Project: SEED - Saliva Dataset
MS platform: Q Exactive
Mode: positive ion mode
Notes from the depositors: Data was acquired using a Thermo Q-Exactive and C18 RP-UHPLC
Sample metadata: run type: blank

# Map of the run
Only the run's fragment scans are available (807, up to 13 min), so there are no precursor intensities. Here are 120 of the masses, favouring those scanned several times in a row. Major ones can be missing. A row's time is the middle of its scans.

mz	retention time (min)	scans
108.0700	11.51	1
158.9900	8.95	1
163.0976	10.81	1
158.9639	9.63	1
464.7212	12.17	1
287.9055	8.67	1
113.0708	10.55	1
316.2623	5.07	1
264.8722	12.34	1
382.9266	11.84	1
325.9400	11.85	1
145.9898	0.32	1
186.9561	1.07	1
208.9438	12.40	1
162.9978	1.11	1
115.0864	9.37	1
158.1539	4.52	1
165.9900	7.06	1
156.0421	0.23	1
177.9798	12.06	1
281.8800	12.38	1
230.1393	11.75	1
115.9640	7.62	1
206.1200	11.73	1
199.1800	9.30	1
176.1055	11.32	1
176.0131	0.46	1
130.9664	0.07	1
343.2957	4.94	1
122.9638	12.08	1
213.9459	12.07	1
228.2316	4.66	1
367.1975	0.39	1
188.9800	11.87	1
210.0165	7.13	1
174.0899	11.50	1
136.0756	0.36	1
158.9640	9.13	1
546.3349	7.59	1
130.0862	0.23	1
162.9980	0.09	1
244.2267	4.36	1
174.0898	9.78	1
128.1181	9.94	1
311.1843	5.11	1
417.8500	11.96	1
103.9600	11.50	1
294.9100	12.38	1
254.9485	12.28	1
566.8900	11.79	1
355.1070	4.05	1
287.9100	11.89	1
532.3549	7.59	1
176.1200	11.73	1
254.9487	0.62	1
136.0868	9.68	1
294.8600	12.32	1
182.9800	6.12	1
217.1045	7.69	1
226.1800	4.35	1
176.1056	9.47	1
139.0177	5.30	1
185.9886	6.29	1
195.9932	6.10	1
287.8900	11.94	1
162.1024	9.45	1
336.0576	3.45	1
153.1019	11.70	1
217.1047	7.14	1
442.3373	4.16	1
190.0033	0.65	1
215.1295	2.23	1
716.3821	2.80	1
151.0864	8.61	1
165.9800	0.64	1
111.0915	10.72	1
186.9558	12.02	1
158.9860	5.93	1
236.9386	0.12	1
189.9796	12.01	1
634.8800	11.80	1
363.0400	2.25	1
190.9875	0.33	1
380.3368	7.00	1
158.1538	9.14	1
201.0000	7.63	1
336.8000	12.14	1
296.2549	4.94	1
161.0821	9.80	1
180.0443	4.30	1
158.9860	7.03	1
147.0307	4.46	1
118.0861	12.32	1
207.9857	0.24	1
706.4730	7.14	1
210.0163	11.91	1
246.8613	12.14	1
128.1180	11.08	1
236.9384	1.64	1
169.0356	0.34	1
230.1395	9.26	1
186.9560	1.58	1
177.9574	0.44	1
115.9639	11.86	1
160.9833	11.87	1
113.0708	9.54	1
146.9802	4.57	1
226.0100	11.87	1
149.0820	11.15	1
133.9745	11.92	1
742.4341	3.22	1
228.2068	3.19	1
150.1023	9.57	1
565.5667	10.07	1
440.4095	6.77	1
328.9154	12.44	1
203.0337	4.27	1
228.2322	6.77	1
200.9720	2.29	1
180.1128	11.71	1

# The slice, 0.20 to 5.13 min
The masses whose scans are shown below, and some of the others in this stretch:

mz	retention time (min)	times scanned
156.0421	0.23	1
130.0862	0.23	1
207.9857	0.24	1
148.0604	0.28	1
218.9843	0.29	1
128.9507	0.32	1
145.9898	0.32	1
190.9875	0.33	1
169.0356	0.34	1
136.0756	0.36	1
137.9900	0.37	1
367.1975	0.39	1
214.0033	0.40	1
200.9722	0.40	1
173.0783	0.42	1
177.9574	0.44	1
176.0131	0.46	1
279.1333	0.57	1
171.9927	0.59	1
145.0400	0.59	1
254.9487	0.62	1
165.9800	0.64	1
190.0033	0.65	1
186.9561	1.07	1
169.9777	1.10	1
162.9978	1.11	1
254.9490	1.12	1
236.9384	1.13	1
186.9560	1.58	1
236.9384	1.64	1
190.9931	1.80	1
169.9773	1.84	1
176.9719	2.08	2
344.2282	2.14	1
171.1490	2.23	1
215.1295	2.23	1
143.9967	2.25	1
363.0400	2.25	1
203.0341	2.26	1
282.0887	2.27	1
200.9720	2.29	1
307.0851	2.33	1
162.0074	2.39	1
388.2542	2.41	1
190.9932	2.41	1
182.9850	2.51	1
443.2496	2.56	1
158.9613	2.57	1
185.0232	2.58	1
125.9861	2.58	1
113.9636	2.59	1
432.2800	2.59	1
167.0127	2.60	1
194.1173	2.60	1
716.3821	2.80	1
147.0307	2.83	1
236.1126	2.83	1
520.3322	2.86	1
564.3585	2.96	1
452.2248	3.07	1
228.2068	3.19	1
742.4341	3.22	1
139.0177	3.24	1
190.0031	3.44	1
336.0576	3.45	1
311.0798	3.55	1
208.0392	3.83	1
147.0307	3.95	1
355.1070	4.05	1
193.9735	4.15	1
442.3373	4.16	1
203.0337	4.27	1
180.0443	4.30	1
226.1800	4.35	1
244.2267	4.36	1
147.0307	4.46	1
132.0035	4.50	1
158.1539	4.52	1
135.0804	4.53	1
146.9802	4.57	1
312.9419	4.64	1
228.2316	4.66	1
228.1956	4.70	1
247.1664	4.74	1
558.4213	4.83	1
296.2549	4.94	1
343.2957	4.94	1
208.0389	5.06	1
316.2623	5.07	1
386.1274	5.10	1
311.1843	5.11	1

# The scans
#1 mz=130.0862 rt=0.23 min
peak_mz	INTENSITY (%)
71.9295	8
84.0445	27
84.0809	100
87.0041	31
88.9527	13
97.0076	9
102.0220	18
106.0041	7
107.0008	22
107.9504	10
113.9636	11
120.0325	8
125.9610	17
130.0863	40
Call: Likely formula C6H11NO2 ([M+H]+, ion C6H12NO2+). Estimated probability 0.93.
Ranked candidates for C6H11NO2 [M+H]+:
Pipecolic acid, O=C(O)C1CCCCN1: 0.33
N-Methyl-L-proline, CN1CCCC1C(=O)O: 0.04
4-Methyl-2-pyroolidine carboxylic acid, CC1CNC(C(=O)O)C1: 0.04
other: 0.59
Peak formulas, by exact mass:
130.0863 C6H12NO2+ precursor
84.0809 C5H10N+ (CH2O2 lost)
84.0445 C4H6NO+ (C2H6O lost)

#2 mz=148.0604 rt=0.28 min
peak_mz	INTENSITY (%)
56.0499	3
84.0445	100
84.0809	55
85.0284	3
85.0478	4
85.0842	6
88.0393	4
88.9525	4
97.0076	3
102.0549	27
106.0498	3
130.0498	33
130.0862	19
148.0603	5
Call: Best structure, with high confidence: glutamic acid, NC(CCC(=O)O)C(=O)O (C5H9NO4, [M+H]+). Estimated probability 0.98. Likely class: Carboxylic acids and derivatives.
Ranked candidates for C5H9NO4 [M+H]+:
glutamic acid, NC(CCC(=O)O)C(=O)O: 0.98
other: 0.02
Peak formulas, by exact mass:
148.0603 C5H10NO4+ precursor
130.0498 C5H8NO3+ (H2O lost)
102.0549 C4H8NO2+ (CH2O2 lost)
84.0445 C4H6NO+ (CH2O2 + H2O lost)

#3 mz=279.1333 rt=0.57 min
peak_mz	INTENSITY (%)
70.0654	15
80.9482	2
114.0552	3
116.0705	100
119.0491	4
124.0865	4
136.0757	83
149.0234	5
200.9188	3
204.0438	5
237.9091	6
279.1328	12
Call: Putatively tyrosyl-proline (C14H18N2O4, [M+H]+): c1cc(O)ccc1CC(N)C(=O)N1CCCC1C(=O)O Stereochemistry is not determined. Belongs to Organic acids and derivatives > Carboxylic acids and derivatives.
Peak formulas, by exact mass:
279.1328 C14H19N2O4+ precursor
149.0234 C8H5O3+ (C6H14N2O lost)
136.0757 C8H10NO+ tyrosine immonium
119.0491 C8H7O+ (C6H12N2O3 lost)
116.0705 C5H10NO2+ (piece *N1CCCC1C(=O)O)
114.0552 C5H8NO2+ (piece *N1CCCC1C(=O)O)
70.0654 C4H8N+ pyrrolinium (proline/pyrrolidine immonium)

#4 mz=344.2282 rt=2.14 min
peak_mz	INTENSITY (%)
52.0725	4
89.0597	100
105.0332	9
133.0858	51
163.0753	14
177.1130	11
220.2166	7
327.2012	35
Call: Best structure, with high confidence: heptaethylene glycol, OCCOCCOCCOCCOCCOCCOCCO (C14H30O8, [M+NH4]+). Estimated probability 0.94.
Ranked candidates for C14H30O8 [M+NH4]+:
heptaethylene glycol, OCCOCCOCCOCCOCCOCCOCCO: 0.94
other: 0.06
Peak formulas, by exact mass:
327.2012 C14H31O8+ (NH3 lost)
177.1130 C8H17O4+ (piece *CCOCCOCCOCCO)
163.0753 C10H11O2+
133.0858 C6H13O3+ (piece *CCOCCOCCO)
105.0332 C7H5O+
89.0597 C4H9O2+ (piece *CCOCCO)

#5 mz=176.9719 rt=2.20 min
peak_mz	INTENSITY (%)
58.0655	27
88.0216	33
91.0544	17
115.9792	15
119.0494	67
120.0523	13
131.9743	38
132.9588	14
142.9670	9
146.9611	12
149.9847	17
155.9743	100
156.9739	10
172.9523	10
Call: Reads as inorganic or metal-containing ion. Estimated probability 0.80.

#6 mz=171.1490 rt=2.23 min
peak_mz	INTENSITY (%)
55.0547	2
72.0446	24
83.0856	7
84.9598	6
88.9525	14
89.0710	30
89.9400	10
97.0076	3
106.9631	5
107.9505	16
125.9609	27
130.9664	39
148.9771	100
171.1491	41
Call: Ion formula probably C9H19N2O+. Much of the strong signal is not assigned to this ion.

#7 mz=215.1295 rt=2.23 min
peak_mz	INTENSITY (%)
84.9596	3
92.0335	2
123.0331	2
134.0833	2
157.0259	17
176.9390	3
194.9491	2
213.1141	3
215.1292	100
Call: Reads as inorganic or metal-containing ion. This scan alone may not settle the call. Estimated probability 0.74.

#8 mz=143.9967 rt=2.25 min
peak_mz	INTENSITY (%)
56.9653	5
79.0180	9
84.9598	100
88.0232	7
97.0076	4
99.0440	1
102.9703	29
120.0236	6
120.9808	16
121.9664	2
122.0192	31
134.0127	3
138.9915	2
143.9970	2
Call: Reads as inorganic or metal-containing ion. This scan alone may not settle the call. Estimated probability 0.78.

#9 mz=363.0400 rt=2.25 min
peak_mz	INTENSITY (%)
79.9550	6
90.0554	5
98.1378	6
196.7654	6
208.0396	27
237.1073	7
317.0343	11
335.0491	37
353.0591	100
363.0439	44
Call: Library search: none. No confident formula. Mass differences fit CH2O2 to 317.0343.

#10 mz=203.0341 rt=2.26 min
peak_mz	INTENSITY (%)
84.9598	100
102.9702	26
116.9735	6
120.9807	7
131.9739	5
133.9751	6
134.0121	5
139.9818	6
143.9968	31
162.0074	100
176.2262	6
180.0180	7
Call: Likely calcium adduct ion: CaC5H11N2O4+. Estimated probability 0.66.

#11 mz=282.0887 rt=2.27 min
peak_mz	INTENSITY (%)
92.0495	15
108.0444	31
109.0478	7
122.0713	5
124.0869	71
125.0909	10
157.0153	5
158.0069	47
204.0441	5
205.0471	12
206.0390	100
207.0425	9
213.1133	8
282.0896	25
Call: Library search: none. No confident formula.

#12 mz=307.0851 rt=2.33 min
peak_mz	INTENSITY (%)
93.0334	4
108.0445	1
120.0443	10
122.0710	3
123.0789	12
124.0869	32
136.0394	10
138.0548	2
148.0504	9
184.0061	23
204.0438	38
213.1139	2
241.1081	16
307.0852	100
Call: [M+H]+ of C13H14N4O3S, probably Cc1cc(C)nc(NS(=O)(=O)c2ccc(NC=O)cc2)n1. Estimated probability 0.73. Likely class: Benzene and substituted derivatives.
Ranked candidates for C13H14N4O3S [M+H]+:
Cc1cc(C)nc(NS(=O)(=O)c2ccc(NC=O)cc2)n1: 0.73
other: 0.27
Peak formulas, by exact mass:
307.0852 C13H15N4O3S+ precursor
241.1081 C13H13N4O+ (H2O2S lost)
213.1139 C12H13N4+ (CH2O3S lost)
204.0438 C6H10N3O3S+ (C7H5N lost)
184.0061 C7H6NO3S+ (piece *S(=O)(=O)c1ccc(NC=O)cc1)
148.0504 C7H6N3O+ (C6H9NO2S lost)
138.0548 C7H8NO2+ (C6H7N3OS lost)
136.0394 C7H6NO2+ (C6H9N3OS lost)
124.0869 C6H10N3+ (piece *Nc1nc(C)cc(C)n1)
123.0789 C6H9N3+•
122.0710 C6H8N3+ (piece *Nc1nc(C)cc(C)n1)
120.0443 C7H6NO+ (piece *c1ccc(NC=O)cc1)
93.0334 C6H5O+

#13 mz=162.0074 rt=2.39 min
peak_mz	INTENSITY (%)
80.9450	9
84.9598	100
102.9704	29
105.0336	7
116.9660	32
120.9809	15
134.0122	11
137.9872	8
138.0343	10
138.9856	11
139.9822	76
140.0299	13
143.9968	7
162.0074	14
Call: Reads as inorganic or metal-containing ion. Estimated probability 0.80.

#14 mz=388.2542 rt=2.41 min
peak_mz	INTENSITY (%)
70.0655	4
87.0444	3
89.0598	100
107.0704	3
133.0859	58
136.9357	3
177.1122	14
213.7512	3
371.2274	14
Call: [M+NH4]+ of C16H34O9, probably Octaethylene glycol, OCCOCCOCCOCCOCCOCCOCCOCCO. Estimated probability 0.89. Likely class: Organooxygen compounds.
Ranked candidates for C16H34O9 [M+NH4]+:
Octaethylene glycol, OCCOCCOCCOCCOCCOCCOCCOCCO: 0.89
other: 0.11
Peak formulas, by exact mass:
371.2274 C16H35O9+ (NH3 lost)
177.1122 C8H17O4+ (piece *CCOCCOCCOCCO)
133.0859 C6H13O3+ (piece *CCOCCOCCO)
89.0598 C4H9O2+ (piece *CCOCCO)

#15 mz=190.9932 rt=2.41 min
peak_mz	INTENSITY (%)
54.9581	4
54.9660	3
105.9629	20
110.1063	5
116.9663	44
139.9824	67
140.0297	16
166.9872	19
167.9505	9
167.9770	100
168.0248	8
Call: Reads as inorganic or metal-containing ion. Estimated probability 0.80.

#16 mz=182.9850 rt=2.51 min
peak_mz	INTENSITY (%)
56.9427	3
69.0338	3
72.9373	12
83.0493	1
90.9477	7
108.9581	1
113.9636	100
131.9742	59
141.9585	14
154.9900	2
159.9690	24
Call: Reads as inorganic or metal-containing ion. Estimated probability 0.80.

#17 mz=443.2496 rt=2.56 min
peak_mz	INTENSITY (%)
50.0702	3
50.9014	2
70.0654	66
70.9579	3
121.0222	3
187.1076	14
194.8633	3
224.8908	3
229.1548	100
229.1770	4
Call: Likely formula C20H34N4O7 ([M+H]+, ion C20H35N4O7+). Estimated probability 0.98.
Ranked candidates for C20H34N4O7 [M+H]+:
CC(C)CC(NC(=O)C1CCCN1C(=O)C(NC(=O)C(N)CC(=O)O)C(C)C)C(=O)O (in silico): 0.07
CCC(C)C(NC(=O)C1CCCN1C(=O)C(NC(=O)C(N)CC(=O)O)C(C)C)C(=O)O (in silico): 0.04
other: 0.89
Peak formulas, by exact mass:
229.1548 C11H21N2O3+
187.1076 C8H15N2O3+
70.0654 C4H8N+

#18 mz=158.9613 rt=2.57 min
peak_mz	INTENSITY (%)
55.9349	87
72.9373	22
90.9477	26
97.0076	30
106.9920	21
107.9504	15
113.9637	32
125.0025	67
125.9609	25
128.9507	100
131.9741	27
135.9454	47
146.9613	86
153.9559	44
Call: Reads as salt cluster ion. Estimated probability 0.80.

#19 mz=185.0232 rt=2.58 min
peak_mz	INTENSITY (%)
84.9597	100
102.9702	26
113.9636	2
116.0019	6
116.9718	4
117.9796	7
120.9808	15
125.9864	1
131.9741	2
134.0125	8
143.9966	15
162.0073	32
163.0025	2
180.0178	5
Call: Likely calcium adduct ion: CaC5H9N2O3+. Estimated probability 0.93.

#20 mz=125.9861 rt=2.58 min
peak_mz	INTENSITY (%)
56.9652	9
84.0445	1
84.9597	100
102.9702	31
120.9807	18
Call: Likely calcium adduct ion: CaC3H4NO2+. Estimated probability 0.65.

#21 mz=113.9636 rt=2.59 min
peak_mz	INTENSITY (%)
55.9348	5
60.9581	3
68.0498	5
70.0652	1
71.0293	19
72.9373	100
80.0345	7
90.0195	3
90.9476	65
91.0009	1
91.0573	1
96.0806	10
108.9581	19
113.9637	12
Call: Likely iron adduct ion: FeC2H4NO+. Estimated probability 0.97.

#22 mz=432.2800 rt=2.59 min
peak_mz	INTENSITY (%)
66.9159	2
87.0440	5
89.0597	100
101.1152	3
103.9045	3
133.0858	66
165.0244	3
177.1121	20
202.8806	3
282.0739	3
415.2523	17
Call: [M+NH4]+ of C18H38O10, probably Nonaethylene glycol, OCCOCCOCCOCCOCCOCCOCCOCCOCCO. Estimated probability 0.87. Likely class: Organooxygen compounds.
Ranked candidates for C18H38O10 [M+NH4]+:
Nonaethylene glycol, OCCOCCOCCOCCOCCOCCOCCOCCOCCO: 0.87
other: 0.13
Peak formulas, by exact mass:
415.2523 C18H39O10+ (NH3 lost)
177.1121 C8H17O4+ (piece *CCOCCOCCOCCO)
133.0858 C6H13O3+ (piece *CCOCCOCCO)
89.0597 C4H9O2+ (piece *CCOCCO)
87.0440 C4H7O2+

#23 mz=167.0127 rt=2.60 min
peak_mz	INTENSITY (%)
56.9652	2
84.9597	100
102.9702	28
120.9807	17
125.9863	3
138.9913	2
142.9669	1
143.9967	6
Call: Reads as inorganic or metal-containing ion. Estimated probability 0.80.

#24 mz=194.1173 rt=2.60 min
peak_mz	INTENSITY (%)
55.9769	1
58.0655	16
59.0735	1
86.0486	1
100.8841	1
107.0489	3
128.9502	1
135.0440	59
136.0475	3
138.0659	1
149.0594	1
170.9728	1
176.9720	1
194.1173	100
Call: Tentatively (4-carboxyphenyl)methyl-trimethylazanium, C[N+](C)(C)Cc1ccc(C(=O)O)cc1 (C11H16NO2, [M]+). Estimated probability 0.57.
Ranked candidates for C11H16NO2 [M]+:
(4-carboxyphenyl)methyl-trimethylazanium, C[N+](C)(C)Cc1ccc(C(=O)O)cc1: 0.57
(3-carboxyphenyl)methyl-trimethylazanium, C[N+](C)(C)Cc1cccc(C(=O)O)c1: 0.06
other: 0.37
Peak formulas, by exact mass:
194.1173 C11H16NO2+ precursor
135.0440 C8H7O2+ (C3H9N lost)
107.0489 C7H7O+ (C4H9NO lost)
58.0655 C3H8N+ (C8H8O2 lost)

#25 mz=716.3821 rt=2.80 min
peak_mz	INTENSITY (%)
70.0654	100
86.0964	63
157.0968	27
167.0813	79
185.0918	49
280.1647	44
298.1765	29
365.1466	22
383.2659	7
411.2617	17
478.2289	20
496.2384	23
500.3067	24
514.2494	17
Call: Likely formula C31H53N7O12 ([M+H]+, ion C31H54N7O12+). Estimated probability 0.98. Likely class: Polypeptides.
Peak formulas, by exact mass:
365.1466 C16H21N4O6+
280.1647 C14H22N3O3+
185.0918 C8H13N2O3+
167.0813 C8H11N2O2+
157.0968 C7H13N2O2+
86.0964 C5H12N+
70.0654 C4H8N+

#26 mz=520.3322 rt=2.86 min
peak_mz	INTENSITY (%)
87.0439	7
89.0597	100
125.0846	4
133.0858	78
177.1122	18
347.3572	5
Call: Best structure, with high confidence: undecaethylene glycol, OCCOCCOCCOCCOCCOCCOCCOCCOCCOCCOCCO (C22H46O12, [M+NH4]+). Estimated probability 0.96. Likely class: Organooxygen compounds.
Ranked candidates for C22H46O12 [M+NH4]+:
undecaethylene glycol, OCCOCCOCCOCCOCCOCCOCCOCCOCCOCCOCCO: 0.96
other: 0.04
Peak formulas, by exact mass:
177.1122 C8H17O4+ (piece *CCOCCOCCOCCO)
133.0858 C6H13O3+ (piece *CCOCCOCCO)
89.0597 C4H9O2+ (piece *CCOCCO)
87.0439 C4H7O2+

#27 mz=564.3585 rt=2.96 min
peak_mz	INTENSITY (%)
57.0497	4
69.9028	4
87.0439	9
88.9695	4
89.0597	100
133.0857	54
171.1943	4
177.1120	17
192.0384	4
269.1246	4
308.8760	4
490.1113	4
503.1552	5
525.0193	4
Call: Best structure, with high confidence: dodecaethylene glycol, OCCOCCOCCOCCOCCOCCOCCOCCOCCOCCOCCOCCO (C24H50O13, [M+NH4]+). Estimated probability 0.95. Likely class: Organooxygen compounds.
Ranked candidates for C24H50O13 [M+NH4]+:
dodecaethylene glycol, OCCOCCOCCOCCOCCOCCOCCOCCOCCOCCOCCOCCO: 0.95
other: 0.05
Peak formulas, by exact mass:
177.1120 C8H17O4+ (piece *CCOCCOCCOCCO)
133.0857 C6H13O3+ (piece *CCOCCOCCO)
89.0597 C4H9O2+ (piece *CCOCCO)
87.0439 C4H7O2+

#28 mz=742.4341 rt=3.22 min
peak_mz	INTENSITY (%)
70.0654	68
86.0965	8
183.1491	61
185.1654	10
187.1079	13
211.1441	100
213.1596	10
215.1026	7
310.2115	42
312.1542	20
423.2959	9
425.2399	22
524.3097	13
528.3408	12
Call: Likely formula C34H59N7O11 ([M+H]+, ion C34H60N7O11+). Estimated probability 1.00. Likely class: Carboxylic acids and derivatives.
Peak formulas, by exact mass:
524.3097 C25H42N5O7+
310.2115 C16H28N3O3+
215.1026 C9H15N2O4+
213.1596 C11H21N2O2+
211.1441 C11H19N2O2+
187.1079 C8H15N2O3+
185.1654 C10H21N2O+
183.1491 C10H19N2O+
86.0965 C5H12N+
70.0654 C4H8N+

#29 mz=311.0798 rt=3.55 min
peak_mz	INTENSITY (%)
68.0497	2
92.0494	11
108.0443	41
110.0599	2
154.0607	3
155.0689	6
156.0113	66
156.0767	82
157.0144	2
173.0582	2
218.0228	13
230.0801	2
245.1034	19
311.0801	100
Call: [M+H]+, C12H14N4O4S, c1(S(=O)(=O)Nc2cc(OC)nc(OC)n2)ccc(N)cc1, Sulfadimethoxine [level 2] Regioisomers cannot be ruled out by MS2. Compound class: Benzene and substituted derivatives.
Peak formulas, by exact mass:
311.0801 C12H15N4O4S+ precursor
245.1034 C12H13N4O2+ (H2O2S lost)
218.0228 C6H8N3O4S+ (piece *S(=O)(=O)Nc1cc(OC)nc(OC)n1)
156.0767 C6H10N3O2+ (piece *Nc1cc(OC)nc(OC)n1)
156.0113 C6H6NO2S+ (piece *S(=O)(=O)c1ccc(N)cc1)
154.0607 C6H8N3O2+ (piece *Nc1cc(OC)nc(OC)n1)
110.0599 C6H8NO+
108.0443 C6H6NO+
92.0494 C6H6N+ (piece *c1ccc(N)cc1)

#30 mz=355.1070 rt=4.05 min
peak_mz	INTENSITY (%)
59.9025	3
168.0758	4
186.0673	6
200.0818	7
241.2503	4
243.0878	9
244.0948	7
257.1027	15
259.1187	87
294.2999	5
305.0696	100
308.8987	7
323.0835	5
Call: Likely formula C14H18N4O5S ([M+H]+, ion C14H19N4O5S+). Estimated probability 0.95.
Peak formulas, by exact mass:
305.0696 C13H13N4O3S+
259.1187 C13H15N4O2+ (CH4O3S lost)
257.1027 C13H13N4O2+
243.0878 C12H11N4O2+
200.0818 C11H10N3O+ (C3H9NO4S lost)
168.0758 C7H10N3O2+ (C7H9NO3S lost)

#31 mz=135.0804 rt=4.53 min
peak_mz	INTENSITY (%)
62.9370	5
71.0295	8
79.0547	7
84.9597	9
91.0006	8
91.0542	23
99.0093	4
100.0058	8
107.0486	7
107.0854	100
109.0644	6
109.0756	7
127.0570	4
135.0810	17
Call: Likely formula C9H10O ([M+H]+, ion C9H11O+). Estimated probability 0.93. Likely class: Benzene and substituted derivatives.
Ranked candidates for C9H10O [M+H]+:
2,4-Dimethylbenzaldehyde, Cc1ccc(C=O)c(C)c1: 0.11
3,4-Dimethylbenzaldehyde, Cc1ccc(C=O)cc1C: 0.09
3,5-Dimethylbenzaldehyde, Cc1cc(C)cc(C=O)c1: 0.05
2,3-Dimethylbenzaldehyde, Cc1cccc(C=O)c1C: 0.04
other: 0.71
Peak formulas, by exact mass:
135.0810 C9H11O+ precursor
109.0644 C7H9O+ (C2H2 lost)
107.0854 C8H11+ (CO lost)
107.0486 C7H7O+ (C2H4 lost)
91.0542 C7H7+ (C2H4O lost)
79.0547 C6H7+ (C3H4O lost)

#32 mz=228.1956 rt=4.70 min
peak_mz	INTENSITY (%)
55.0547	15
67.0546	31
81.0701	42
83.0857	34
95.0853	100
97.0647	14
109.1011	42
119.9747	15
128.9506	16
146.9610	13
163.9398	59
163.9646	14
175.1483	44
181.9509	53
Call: The ion is C13H26NO2+. Estimated probability 1.00.
Peak formulas, by exact mass:
175.1483 C13H19+ (2 H2O + NH3 lost)
109.1011 C8H13+ (C5H13NO2 lost)
97.0647 C6H9O+ (C7H17NO lost)
95.0853 C7H11+ (C6H15NO2 lost)
83.0857 C6H11+ (C7H15NO2 lost)
81.0701 C6H9+ (C7H17NO2 lost)
67.0546 C5H7+ (C8H19NO2 lost)
55.0547 C4H7+ (C9H19NO2 lost)

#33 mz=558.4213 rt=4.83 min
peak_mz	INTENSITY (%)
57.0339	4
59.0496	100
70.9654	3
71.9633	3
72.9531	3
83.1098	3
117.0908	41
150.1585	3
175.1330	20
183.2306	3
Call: Best structure, with high confidence: PPG (9), CC(O)COC(C)COC(C)COC(C)COC(C)COC(C)COC(C)COC(C)COC(C)CO (C27H56O10, [M+NH4]+). Estimated probability 0.97. Likely class: Organooxygen compounds.
Ranked candidates for C27H56O10 [M+NH4]+:
PPG (9), CC(O)COC(C)COC(C)COC(C)COC(C)COC(C)COC(C)COC(C)COC(C)CO: 0.97
other: 0.03
Peak formulas, by exact mass:
175.1330 C9H19O3+
117.0908 C6H13O2+
59.0496 C3H7O+
57.0339 C3H5O+

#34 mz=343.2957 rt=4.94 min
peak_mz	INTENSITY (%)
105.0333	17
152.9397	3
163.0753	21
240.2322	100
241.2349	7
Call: The ion is C19H39N2O3+. Estimated probability 1.00.
Peak formulas, by exact mass:
240.2322 C15H30NO+ (C4H9NO2 lost)
163.0753 C10H11O2+
105.0333 C7H5O+

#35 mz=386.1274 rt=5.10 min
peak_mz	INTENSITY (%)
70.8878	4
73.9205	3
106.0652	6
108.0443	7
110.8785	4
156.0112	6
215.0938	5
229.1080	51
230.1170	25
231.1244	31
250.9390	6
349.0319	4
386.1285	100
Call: Likely formula C18H19N5O3S ([M+H]+, ion C18H20N5O3S+). Estimated probability 0.98. Likely class: Benzene and substituted derivatives.
Ranked candidates for C18H19N5O3S [M+H]+:
Nc1ccc(S(=O)(=O)Nc2nc3ccccc3nc2N2CCOCC2)cc1: 0.11
other: 0.89
Peak formulas, by exact mass:
386.1285 C18H20N5O3S+ precursor
231.1244 C12H15N4O+ (C6H5NO2S lost)
230.1170 C14H16NO2+ (C4H4N4OS lost)
229.1080 C12H13N4O+ (C6H7NO2S lost)
156.0112 C6H6NO2S+
108.0443 C6H6NO+
106.0652 C7H8N+

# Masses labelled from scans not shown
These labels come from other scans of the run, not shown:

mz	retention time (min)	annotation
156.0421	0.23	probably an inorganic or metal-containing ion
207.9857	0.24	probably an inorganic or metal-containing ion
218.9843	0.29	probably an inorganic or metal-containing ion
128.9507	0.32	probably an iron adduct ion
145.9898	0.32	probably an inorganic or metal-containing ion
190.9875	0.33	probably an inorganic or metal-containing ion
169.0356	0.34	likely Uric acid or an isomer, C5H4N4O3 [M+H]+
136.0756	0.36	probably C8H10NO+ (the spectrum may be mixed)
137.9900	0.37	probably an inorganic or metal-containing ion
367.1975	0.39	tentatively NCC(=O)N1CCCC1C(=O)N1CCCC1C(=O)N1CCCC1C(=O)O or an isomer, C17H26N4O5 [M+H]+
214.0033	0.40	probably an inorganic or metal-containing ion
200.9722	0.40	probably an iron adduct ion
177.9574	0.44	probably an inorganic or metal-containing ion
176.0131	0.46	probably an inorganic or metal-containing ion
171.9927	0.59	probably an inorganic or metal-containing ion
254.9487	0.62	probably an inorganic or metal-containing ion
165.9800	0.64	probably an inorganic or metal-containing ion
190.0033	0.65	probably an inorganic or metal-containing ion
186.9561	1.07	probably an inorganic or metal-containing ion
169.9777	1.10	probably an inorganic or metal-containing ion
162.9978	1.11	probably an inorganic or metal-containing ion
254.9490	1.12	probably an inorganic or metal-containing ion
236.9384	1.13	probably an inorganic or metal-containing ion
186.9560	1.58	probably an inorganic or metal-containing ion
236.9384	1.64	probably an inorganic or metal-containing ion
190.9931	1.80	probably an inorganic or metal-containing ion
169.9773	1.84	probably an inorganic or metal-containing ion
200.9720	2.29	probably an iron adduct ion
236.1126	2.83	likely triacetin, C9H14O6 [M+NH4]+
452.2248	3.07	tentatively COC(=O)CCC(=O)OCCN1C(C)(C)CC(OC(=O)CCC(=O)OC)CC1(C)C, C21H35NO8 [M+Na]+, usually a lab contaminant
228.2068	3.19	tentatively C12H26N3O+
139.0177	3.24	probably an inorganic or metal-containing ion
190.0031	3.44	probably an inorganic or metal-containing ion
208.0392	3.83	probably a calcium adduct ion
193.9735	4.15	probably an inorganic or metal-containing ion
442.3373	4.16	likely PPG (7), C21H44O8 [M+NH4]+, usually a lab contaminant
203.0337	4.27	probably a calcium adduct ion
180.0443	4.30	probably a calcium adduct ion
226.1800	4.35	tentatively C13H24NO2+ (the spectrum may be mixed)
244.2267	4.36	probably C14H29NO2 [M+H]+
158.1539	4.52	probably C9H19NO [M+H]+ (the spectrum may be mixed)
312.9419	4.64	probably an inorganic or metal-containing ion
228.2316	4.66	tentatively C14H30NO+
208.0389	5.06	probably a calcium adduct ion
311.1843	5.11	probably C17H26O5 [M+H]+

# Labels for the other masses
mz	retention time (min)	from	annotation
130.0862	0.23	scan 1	probably C6H11NO2 [M+H]+
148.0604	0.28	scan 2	glutamic acid, C5H9NO4 [M+H]+
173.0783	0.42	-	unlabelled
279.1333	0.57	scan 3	putatively tyrosyl-proline, C14H18N2O4 [M+H]+
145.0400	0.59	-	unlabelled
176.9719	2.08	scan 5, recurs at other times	probably an inorganic or metal-containing ion (perhaps background, or a peak's tail)
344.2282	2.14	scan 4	heptaethylene glycol, C14H30O8 [M+NH4]+, usually a lab contaminant
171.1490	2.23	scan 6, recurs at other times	tentatively C9H19N2O+ (the spectrum may be mixed) (perhaps background, or a peak's tail)
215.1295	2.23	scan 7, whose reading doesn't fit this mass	unlabelled
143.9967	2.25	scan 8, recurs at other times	probably an inorganic or metal-containing ion (perhaps background, or a peak's tail)
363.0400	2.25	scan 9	unlabelled
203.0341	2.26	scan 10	probably a calcium adduct ion
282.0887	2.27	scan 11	unlabelled
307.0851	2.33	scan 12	likely Cc1cc(C)nc(NS(=O)(=O)c2ccc(NC=O)cc2)n1, C13H14N4O3S [M+H]+
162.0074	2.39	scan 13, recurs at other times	probably an inorganic or metal-containing ion (perhaps background, or a peak's tail)
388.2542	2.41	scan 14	likely Octaethylene glycol, C16H34O9 [M+NH4]+, usually a lab contaminant
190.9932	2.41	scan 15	probably an inorganic or metal-containing ion
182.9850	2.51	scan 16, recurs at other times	probably an inorganic or metal-containing ion (perhaps background, or a peak's tail)
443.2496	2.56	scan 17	probably C20H34N4O7 [M+H]+
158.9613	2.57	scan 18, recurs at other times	probably a salt cluster ion (perhaps background, or a peak's tail)
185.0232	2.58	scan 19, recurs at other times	probably a calcium adduct ion (perhaps background, or a peak's tail)
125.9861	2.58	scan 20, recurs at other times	probably a calcium adduct ion (perhaps background, or a peak's tail)
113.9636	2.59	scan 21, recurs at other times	probably an iron adduct ion (perhaps background, or a peak's tail)
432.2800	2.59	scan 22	likely Nonaethylene glycol, C18H38O10 [M+NH4]+, usually a lab contaminant
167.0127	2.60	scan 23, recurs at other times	probably an inorganic or metal-containing ion (perhaps background, or a peak's tail)
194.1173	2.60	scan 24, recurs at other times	tentatively (4-carboxyphenyl)methyl-trimethylazanium, C11H16NO2 [M]+, usually a lab contaminant (perhaps background, or a peak's tail)
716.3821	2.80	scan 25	probably C31H53N7O12 [M+H]+
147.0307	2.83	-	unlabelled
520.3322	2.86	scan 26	undecaethylene glycol, C22H46O12 [M+NH4]+, usually a lab contaminant
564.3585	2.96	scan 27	dodecaethylene glycol, C24H50O13 [M+NH4]+, usually a lab contaminant
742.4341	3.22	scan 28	probably C34H59N7O11 [M+H]+
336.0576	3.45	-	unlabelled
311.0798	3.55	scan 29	putatively Sulfadimethoxine, C12H14N4O4S [M+H]+, often an added standard
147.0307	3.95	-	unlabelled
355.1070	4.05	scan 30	probably C14H18N4O5S [M+H]+
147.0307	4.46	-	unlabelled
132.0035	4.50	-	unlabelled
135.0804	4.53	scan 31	probably C9H10O [M+H]+
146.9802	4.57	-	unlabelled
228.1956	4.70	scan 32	C13H26NO2+
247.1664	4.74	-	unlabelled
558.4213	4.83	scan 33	PPG (9), C27H56O10 [M+NH4]+, usually a lab contaminant
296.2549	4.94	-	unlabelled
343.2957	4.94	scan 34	C19H39N2O3+
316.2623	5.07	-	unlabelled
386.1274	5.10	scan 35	probably C18H19N5O3S [M+H]+